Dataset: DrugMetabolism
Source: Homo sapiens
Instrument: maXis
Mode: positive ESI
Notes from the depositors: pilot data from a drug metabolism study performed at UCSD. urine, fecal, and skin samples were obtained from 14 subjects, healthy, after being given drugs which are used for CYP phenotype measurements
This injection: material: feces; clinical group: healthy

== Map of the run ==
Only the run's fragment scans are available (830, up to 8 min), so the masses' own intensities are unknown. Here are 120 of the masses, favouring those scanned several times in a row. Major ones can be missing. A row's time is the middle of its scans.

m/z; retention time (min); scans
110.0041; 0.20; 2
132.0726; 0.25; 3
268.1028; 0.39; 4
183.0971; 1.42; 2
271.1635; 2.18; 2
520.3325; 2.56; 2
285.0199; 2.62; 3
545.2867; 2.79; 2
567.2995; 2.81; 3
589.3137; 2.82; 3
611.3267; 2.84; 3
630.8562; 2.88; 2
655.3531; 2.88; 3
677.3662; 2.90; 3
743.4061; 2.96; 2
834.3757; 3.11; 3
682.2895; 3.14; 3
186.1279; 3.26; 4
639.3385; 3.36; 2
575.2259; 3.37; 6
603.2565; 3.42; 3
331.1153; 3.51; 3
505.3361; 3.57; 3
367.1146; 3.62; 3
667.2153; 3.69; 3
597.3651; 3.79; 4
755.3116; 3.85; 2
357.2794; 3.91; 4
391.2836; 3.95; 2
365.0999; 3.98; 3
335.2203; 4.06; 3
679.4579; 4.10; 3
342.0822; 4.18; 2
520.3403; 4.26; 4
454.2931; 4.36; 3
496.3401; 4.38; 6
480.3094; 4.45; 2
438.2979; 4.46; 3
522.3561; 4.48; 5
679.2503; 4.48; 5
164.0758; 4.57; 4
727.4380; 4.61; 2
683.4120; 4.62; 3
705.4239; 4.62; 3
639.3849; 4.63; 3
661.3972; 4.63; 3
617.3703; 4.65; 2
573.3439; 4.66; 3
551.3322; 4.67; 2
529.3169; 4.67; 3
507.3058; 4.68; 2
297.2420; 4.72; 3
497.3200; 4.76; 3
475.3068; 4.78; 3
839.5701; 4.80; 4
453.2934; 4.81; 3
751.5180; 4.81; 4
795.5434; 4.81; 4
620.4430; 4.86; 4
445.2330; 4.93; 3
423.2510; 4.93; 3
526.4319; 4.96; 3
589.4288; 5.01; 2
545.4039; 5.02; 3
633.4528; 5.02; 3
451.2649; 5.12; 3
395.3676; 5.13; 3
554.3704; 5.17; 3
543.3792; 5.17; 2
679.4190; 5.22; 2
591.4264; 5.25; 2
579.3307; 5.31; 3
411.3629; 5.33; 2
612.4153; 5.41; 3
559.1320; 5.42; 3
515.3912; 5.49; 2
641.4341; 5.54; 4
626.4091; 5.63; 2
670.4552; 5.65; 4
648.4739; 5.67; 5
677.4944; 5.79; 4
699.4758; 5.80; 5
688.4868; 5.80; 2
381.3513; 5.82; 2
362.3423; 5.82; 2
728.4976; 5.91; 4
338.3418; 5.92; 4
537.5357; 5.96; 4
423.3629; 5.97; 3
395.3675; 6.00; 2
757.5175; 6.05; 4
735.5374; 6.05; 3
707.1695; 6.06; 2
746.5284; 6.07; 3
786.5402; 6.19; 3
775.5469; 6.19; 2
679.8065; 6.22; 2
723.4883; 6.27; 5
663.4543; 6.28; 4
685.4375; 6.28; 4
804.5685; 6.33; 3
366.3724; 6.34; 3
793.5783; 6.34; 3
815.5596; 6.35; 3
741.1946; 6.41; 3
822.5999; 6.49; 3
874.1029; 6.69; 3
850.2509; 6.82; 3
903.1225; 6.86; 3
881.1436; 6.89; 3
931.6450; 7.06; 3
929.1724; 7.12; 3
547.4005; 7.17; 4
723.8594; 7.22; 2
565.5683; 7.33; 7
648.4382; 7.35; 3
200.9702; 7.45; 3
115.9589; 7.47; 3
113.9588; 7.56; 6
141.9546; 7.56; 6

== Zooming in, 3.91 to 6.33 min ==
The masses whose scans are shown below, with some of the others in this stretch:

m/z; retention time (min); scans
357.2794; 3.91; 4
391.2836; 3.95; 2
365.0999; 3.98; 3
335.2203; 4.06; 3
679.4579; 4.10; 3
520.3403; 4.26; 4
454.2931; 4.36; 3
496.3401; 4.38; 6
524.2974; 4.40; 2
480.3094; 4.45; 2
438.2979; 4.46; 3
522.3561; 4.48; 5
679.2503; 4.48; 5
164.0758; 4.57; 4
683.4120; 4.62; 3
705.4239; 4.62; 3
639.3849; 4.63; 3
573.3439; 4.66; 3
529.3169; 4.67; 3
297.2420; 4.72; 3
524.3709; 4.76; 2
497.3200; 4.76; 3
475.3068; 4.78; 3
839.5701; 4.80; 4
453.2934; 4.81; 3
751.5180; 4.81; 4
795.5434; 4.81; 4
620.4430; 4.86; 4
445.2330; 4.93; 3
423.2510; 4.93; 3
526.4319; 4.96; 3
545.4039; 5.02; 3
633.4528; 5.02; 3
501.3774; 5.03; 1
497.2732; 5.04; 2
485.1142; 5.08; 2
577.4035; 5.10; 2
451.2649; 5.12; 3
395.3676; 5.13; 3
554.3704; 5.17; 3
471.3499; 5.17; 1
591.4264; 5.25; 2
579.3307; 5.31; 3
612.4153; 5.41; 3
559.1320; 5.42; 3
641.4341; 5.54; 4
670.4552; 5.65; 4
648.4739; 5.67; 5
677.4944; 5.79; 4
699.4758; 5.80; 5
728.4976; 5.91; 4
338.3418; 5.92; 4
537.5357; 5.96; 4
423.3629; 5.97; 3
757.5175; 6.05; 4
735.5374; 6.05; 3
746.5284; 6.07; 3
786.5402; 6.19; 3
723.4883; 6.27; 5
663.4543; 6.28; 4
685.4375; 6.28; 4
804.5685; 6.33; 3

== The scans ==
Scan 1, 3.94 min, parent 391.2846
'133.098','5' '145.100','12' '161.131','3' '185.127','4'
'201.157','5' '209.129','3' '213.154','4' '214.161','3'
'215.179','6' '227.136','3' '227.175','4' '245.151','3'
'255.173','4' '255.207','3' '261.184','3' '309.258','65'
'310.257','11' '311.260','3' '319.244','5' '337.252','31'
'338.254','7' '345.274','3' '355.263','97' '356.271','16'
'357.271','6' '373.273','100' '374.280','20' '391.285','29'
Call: Level 2: 12-Ketolithocholic acid | C24H38O4 | [M+H]+ | CC(CCC(=O)O)C1CCC2C3CCC4CC(O)CCC4(C)C3CC(=O)C12C Isomers are not excluded.
Peak formulas, by exact mass: m/z 391.285 precursor | m/z 373.273 C24H37O3+ (H2O lost) | m/z 355.263 C24H35O2+ (2 H2O lost) | m/z 337.252 C24H33O+ (3 H2O lost) | m/z 309.258 C23H33+ | m/z 261.184 C17H25O2+ | m/z 245.151 C16H21O2+ | m/z 215.179 C16H23+ | m/z 161.131 C12H17+ | m/z 145.100 C11H13+

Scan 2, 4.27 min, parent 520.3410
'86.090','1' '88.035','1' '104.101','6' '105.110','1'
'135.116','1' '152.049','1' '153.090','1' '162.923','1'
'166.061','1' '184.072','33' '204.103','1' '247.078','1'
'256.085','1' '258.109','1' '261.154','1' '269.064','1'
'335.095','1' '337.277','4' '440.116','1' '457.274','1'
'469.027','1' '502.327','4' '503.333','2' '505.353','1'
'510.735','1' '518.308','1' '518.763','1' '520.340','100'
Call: Likely formula C26H50NO7P ([M+H]+, ion C26H51NO7P+).
Peak formulas, by exact mass: m/z 520.340 precursor | m/z 502.327 C26H49NO6P+ (H2O lost) | m/z 184.072 C5H15NO4P+

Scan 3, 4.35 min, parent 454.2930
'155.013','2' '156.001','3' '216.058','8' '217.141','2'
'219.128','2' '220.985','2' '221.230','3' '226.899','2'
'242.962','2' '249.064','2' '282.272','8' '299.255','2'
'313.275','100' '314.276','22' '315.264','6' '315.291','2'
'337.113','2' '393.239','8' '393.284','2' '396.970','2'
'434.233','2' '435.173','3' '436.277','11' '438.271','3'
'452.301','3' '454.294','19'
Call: [M+H]+ of LPE 16:0, C21H44NO7P (rule-based lipid annotation).
Peak formulas, by exact mass: m/z 454.294 precursor | m/z 436.277 C21H43NO6P+ (H2O lost) | m/z 393.239 C19H38O6P+ (C2H7NO lost) | m/z 313.275 C19H37O3+

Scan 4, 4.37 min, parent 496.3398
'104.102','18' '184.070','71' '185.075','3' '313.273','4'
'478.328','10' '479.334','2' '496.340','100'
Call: The ion is C24H51NO7P+. Likely class: Glycerophospholipids.
Peak formulas, by exact mass: m/z 496.340 precursor | m/z 478.328 C24H49NO6P+ (H2O lost) | m/z 313.273 C19H37O3+

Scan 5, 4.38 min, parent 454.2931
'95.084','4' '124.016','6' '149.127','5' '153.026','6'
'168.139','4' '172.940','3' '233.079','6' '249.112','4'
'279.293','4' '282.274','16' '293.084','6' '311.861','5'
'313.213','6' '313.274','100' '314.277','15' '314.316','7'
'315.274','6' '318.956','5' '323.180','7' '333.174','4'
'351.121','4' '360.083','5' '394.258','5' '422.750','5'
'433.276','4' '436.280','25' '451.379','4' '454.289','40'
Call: Fragments are those of a lysophosphatidylethanolamine. Mass fits LPE 16:0, C21H44NO7P, as [M+H]+. Branching and the place of the chain on the backbone are not determined.
Peak formulas, by exact mass: m/z 454.289 precursor | m/z 436.280 C21H43NO6P+ (H2O lost) | m/z 313.274 C19H37O3+ | m/z 313.213 C14H34O5P+ | m/z 168.139 C10H18NO+ | m/z 95.084 C7H11+

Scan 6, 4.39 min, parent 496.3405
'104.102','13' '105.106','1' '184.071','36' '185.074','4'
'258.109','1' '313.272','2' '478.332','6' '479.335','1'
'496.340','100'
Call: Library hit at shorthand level: LPC 16:0 | C24H50NO7P | [M+H]+.
Peak formulas, by exact mass: m/z 496.340 precursor | m/z 478.332 C24H49NO6P+ (H2O lost) | m/z 313.272 C19H37O3+ | m/z 184.071 C5H15NO4P+

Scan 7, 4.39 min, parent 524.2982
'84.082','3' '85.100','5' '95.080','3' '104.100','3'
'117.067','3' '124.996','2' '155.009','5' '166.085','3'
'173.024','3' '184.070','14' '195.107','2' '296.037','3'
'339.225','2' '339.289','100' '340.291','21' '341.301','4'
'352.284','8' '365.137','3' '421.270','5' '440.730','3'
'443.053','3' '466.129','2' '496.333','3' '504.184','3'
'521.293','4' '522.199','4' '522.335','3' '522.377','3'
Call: The ion is C24H47NO9P+. Likely class: Glycerophospholipids.
Peak formulas, by exact mass: m/z 421.270 C21H42O6P+ | m/z 352.284 C21H38NO3+ | m/z 341.301 C21H41O3+ | m/z 339.289 C21H39O3+ | m/z 155.009 C3H8O5P+ | m/z 85.100 C6H13+

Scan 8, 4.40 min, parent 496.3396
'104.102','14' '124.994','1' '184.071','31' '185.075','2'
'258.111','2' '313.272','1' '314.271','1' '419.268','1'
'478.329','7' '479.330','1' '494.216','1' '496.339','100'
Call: Lipid LPC 16:0 (C24H50NO7P, [M+H]+), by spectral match. The spectrum gives chain length, not branching or attachment site.
Peak formulas, by exact mass: m/z 496.339 precursor | m/z 478.329 C24H49NO6P+ (H2O lost) | m/z 313.272 C19H37O3+ | m/z 184.071 C5H15NO4P+

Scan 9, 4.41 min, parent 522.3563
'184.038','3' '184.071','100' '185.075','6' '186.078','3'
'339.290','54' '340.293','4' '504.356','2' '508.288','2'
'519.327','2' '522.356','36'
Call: The ion is C26H53NO7P+.
Peak formulas, by exact mass: m/z 522.356 precursor | m/z 339.290 C21H39O3+ | m/z 184.071 C5H15NO4P+

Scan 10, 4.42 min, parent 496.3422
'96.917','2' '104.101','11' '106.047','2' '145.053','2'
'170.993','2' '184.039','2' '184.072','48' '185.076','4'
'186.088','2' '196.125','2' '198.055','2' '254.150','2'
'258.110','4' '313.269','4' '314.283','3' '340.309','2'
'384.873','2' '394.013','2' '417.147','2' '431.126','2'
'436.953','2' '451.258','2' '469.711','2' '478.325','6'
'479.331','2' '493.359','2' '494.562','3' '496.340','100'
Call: The ion is C24H51NO7P+.
Peak formulas, by exact mass: m/z 496.340 precursor | m/z 478.325 C24H49NO6P+ (H2O lost) | m/z 314.283 C22H36N+ | m/z 254.150 C10H25NO4P+ | m/z 186.088 C5H17NO4P+ | m/z 184.072 C5H15NO4P+

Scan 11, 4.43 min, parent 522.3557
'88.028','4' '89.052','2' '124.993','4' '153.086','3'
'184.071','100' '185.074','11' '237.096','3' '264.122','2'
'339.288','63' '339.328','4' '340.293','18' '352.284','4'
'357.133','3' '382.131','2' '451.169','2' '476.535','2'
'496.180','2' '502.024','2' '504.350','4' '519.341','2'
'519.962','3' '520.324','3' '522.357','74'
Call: The ion is C26H53NO7P+.
Peak formulas, by exact mass: m/z 522.357 precursor | m/z 339.288 C21H39O3+ | m/z 184.071 C5H15NO4P+

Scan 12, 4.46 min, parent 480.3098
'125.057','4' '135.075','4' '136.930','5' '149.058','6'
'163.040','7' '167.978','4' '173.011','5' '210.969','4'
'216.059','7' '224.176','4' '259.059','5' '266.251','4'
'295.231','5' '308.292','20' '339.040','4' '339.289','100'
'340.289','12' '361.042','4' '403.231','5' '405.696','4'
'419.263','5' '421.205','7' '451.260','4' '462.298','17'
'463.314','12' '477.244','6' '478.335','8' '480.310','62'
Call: LPE 18:1, C23H46NO7P, [M+H]+; lysophosphatidylethanolamine by its class-specific fragments.
Peak formulas, by exact mass: m/z 480.310 precursor | m/z 462.298 C23H45NO6P+ (H2O lost) | m/z 339.289 C21H39O3+ | m/z 308.292 C20H38NO+ | m/z 163.040 C9H7O3+ | m/z 149.058 C9H9O2+

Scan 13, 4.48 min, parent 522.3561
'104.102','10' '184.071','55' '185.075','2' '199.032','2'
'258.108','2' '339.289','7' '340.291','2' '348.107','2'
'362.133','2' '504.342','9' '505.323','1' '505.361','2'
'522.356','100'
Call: Tentative: LPC 18:1 (C26H52NO7P, [M+H]+). The chain is known only by its carbons and double bonds.
Peak formulas, by exact mass: m/z 522.356 precursor | m/z 504.342 C26H51NO6P+ (H2O lost) | m/z 339.289 C21H39O3+ | m/z 258.108 C8H21NO6P+ | m/z 184.071 C5H15NO4P+

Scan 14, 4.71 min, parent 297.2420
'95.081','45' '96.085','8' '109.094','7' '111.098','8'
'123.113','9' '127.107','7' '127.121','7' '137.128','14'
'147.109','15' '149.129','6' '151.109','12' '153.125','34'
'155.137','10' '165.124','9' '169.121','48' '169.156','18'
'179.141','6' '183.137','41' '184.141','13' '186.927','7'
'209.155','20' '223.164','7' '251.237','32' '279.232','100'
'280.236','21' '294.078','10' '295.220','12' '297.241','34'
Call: The ion is C18H33O3+.
Peak formulas, by exact mass: m/z 297.241 precursor | m/z 279.232 C18H31O2+ (H2O lost) | m/z 251.237 C17H31O+ (CH2O2 lost) | m/z 183.137 C11H19O2+ | m/z 179.141 C12H19O+ | m/z 169.156 C11H21O+ | m/z 169.121 C10H17O2+ | m/z 153.125 C10H17O+

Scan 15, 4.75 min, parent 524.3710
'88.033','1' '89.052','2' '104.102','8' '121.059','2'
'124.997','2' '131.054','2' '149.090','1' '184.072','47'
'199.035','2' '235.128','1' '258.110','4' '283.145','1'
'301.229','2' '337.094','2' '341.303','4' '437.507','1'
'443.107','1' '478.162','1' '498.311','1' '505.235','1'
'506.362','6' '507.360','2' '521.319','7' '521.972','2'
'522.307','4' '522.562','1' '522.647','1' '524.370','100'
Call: The ion is C26H55NO7P+.
Peak formulas, by exact mass: m/z 524.370 precursor | m/z 506.362 C26H53NO6P+ (H2O lost) | m/z 341.303 C21H41O3+ | m/z 199.035 C5H12O6P+ | m/z 184.072 C5H15NO4P+

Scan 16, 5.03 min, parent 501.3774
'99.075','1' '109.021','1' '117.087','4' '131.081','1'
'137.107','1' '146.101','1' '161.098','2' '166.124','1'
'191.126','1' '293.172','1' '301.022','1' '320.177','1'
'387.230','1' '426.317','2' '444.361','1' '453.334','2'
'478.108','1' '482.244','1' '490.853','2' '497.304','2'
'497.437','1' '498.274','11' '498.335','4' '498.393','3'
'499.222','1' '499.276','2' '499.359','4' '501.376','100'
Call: Tentative composition C26H54NaO7+. Another ion of the same compound would help confirm this.

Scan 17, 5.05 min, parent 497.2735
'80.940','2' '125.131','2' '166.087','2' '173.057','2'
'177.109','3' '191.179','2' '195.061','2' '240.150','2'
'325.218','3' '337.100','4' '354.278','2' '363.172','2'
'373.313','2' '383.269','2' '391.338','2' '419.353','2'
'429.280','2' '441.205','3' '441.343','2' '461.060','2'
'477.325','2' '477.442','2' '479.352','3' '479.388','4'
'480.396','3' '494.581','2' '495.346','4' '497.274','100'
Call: The ion is C24H42NaO9+. Another ion of the same compound would help confirm this.

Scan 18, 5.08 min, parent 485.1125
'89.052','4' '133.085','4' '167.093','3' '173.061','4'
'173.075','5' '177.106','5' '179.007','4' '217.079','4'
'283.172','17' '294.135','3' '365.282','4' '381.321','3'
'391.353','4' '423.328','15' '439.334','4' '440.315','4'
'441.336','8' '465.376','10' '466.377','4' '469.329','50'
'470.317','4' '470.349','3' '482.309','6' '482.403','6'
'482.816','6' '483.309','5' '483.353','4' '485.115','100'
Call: Tentative composition C23H21F3N2NaO3S+. Another ion of the same compound would help confirm this.

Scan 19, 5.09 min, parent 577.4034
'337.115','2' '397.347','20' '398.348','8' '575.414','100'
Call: Tentative composition C34H57O7+. This scan alone may not settle the call. Some main peaks are unassigned, so the spectrum may be mixed.

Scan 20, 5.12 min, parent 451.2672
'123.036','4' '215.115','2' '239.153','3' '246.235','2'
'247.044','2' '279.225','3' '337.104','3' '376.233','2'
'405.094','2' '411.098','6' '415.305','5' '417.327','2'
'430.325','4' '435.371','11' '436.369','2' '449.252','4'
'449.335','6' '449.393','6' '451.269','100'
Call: Tentative composition C23H40NaO7+. Another ion of the same compound would help confirm this.

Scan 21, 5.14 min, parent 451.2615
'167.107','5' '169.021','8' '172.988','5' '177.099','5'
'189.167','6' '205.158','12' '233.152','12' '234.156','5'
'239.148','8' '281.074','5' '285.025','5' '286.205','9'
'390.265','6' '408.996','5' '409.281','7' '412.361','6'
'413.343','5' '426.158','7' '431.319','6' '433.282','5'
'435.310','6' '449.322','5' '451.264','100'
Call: Tentative composition C23H40NaO7+. Another ion of the same compound would help confirm this.

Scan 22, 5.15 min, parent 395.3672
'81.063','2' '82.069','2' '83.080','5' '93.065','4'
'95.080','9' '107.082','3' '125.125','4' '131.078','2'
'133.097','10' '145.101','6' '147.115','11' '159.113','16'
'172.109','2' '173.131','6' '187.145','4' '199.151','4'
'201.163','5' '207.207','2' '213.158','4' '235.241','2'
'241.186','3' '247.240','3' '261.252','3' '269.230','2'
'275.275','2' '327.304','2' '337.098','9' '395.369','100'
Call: Tentative composition C29H47+.

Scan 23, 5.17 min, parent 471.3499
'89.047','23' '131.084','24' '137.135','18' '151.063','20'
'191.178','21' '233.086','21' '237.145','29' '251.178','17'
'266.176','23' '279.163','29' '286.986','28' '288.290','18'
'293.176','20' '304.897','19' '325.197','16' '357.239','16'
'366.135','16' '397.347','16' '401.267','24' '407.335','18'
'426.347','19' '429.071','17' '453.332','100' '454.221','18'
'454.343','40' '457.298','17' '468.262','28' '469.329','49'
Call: Tentative composition C30H47O4+.

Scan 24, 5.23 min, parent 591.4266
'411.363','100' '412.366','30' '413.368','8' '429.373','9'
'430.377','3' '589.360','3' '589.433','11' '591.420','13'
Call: Likely formula C35H58O7 ([M+H]+, ion C35H59O7+).
Structure candidates for C35H58O7 [M+H]+, most likely first: 0.47 CCC(CCC(C)C1CCC2C3C(=O)C=C4CC(OC5OC(CO)C(O)C(O)C5O)CCC4(C)C3CCC12C)C(C)C | 0.53 none of these
Peak formulas, by exact mass: m/z 591.420 precursor | m/z 429.373 C29H49O2+ | m/z 411.363 C29H47O+

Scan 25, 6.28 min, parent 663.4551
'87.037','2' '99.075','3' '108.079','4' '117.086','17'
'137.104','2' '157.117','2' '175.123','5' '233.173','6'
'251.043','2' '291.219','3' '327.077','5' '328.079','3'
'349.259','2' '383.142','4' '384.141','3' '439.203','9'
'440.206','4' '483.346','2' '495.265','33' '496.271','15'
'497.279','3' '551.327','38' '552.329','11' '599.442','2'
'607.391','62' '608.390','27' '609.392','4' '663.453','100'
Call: Level 3: C42H63O4P | [M+H]+ | Tris(2,4-di-tert-butylphenyl)phosphate or isomer | CC(C)(C)c1ccc(OP(=O)(Oc2ccc(C(C)(C)C)cc2C(C)(C)C)Oc2ccc(C(C)(C)C)cc2C(C)(C)C)c(C(C)(C)C)c1.
Peak formulas, by exact mass: m/z 663.453 precursor | m/z 607.391 C38H56O4P+ (C4H8 lost) | m/z 551.327 C34H48O4P+ | m/z 495.265 C30H40O4P+ | m/z 439.203 C26H32O4P+ | m/z 383.142 C22H24O4P+

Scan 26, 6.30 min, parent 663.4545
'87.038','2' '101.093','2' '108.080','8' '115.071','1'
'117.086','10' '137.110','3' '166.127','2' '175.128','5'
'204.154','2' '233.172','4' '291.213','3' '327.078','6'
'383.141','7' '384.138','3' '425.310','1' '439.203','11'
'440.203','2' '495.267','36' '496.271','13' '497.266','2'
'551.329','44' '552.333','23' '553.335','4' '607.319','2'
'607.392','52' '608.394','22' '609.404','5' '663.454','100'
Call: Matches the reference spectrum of Tris(2,4-di-tert-butylphenyl)phosphate. Formula C42H63O4P, ion [M+H]+, structure CC(C)(C)c1ccc(OP(=O)(Oc2ccc(C(C)(C)C)cc2C(C)(C)C)Oc2ccc(C(C)(C)C)cc2C(C)(C)C)c(C(C)(C)C)c1. A positional isomer or stereoisomer could give the same spectrum.
Peak formulas, by exact mass: m/z 663.454 precursor | m/z 607.392 C38H56O4P+ (C4H8 lost) | m/z 551.329 C34H48O4P+ | m/z 495.267 C30H40O4P+ | m/z 439.203 C26H32O4P+ | m/z 383.141 C22H24O4P+

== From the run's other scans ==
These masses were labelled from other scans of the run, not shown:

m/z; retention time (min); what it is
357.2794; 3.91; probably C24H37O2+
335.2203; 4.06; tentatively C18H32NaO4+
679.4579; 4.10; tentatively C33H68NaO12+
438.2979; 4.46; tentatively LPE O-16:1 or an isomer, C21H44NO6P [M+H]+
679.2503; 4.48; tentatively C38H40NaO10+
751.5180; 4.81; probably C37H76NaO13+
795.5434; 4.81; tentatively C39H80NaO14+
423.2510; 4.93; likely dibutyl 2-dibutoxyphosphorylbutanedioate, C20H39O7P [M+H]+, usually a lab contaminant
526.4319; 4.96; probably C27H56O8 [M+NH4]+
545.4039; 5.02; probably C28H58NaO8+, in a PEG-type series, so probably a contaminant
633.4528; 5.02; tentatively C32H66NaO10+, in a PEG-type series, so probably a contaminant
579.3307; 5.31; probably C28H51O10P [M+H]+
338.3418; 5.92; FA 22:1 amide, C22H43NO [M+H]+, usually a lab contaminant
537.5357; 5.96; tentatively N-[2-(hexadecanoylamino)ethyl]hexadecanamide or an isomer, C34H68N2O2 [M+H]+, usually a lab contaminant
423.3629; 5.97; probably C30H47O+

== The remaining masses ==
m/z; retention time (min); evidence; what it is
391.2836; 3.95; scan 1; putatively 12-Ketolithocholic acid, C24H38O4 [M+H]+
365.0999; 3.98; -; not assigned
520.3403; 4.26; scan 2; probably C26H50NO7P [M+H]+
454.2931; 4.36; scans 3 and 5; LPE 16:0, C21H44NO7P [M+H]+
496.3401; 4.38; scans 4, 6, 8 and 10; putatively LPC 16:0, C24H50NO7P [M+H]+
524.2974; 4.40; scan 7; C24H47NO9P+
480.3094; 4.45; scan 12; LPE 18:1, C23H46NO7P [M+H]+
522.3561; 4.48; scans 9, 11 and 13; tentatively LPC 18:1 or an isomer, C26H52NO7P [M+H]+
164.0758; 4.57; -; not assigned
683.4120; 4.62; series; likely an ethoxylated polymer, in a series 44.026 Da apart in neutral mass
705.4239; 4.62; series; likely an ethoxylated polymer, in a series 44.026 Da apart in neutral mass
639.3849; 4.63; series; likely an ethoxylated polymer, in a series 44.026 Da apart in neutral mass
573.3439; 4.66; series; likely an ethoxylated polymer, in a series 44.026 Da apart in neutral mass
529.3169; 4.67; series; likely an ethoxylated polymer, in a series 44.026 Da apart in neutral mass
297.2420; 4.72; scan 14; C18H33O3+
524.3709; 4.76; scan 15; C26H55NO7P+
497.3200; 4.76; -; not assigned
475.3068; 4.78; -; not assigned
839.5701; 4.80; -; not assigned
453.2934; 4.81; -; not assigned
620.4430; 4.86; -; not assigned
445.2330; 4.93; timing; probably [M+Na]+ of the molecule that gives 423.2510 (likely dibutyl 2-dibutoxyphosphorylbutanedioate), usually a lab contaminant
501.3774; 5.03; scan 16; tentatively C26H54NaO7+, in a PEG-type series, so probably a contaminant
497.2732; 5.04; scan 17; probably C24H42NaO9+
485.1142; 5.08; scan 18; tentatively C23H21F3N2NaO3S+
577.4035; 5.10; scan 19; tentatively C34H57O7+ (the spectrum may be mixed)
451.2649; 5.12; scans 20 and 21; tentatively C23H40NaO7+
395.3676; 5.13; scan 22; tentatively C29H47+
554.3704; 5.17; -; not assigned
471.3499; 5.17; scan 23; tentatively C30H47O4+
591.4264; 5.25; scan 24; probably C35H58O7 [M+H]+
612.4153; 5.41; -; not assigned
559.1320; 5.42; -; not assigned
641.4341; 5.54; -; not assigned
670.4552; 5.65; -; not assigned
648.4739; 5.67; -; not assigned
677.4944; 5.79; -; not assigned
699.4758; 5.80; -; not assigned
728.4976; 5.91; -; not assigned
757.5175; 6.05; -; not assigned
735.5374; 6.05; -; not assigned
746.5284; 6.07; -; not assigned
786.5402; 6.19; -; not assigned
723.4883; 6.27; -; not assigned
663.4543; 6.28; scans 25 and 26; putatively Tris(2,4-di-tert-butylphenyl)phosphate, C42H63O4P [M+H]+, usually a lab contaminant
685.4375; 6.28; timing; probably [M+Na]+ of the molecule that gives 663.4543 (putatively Tris(2,4-di-tert-butylphenyl)phosphate), usually a lab contaminant
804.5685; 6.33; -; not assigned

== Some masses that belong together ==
- At 4.93 min, 2 masses probably come from one molecule, likely dibutyl 2-dibutoxyphosphorylbutanedioate (C20H39O7P), usually a lab contaminant: 423.2510 [M+H]+ and 445.2330 [M+Na]+.
- At 6.28 min, 2 masses probably come from one molecule, putatively Tris(2,4-di-tert-butylphenyl)phosphate (C42H63O4P), usually a lab contaminant: 663.4543 [M+H]+ and 685.4375 [M+Na]+.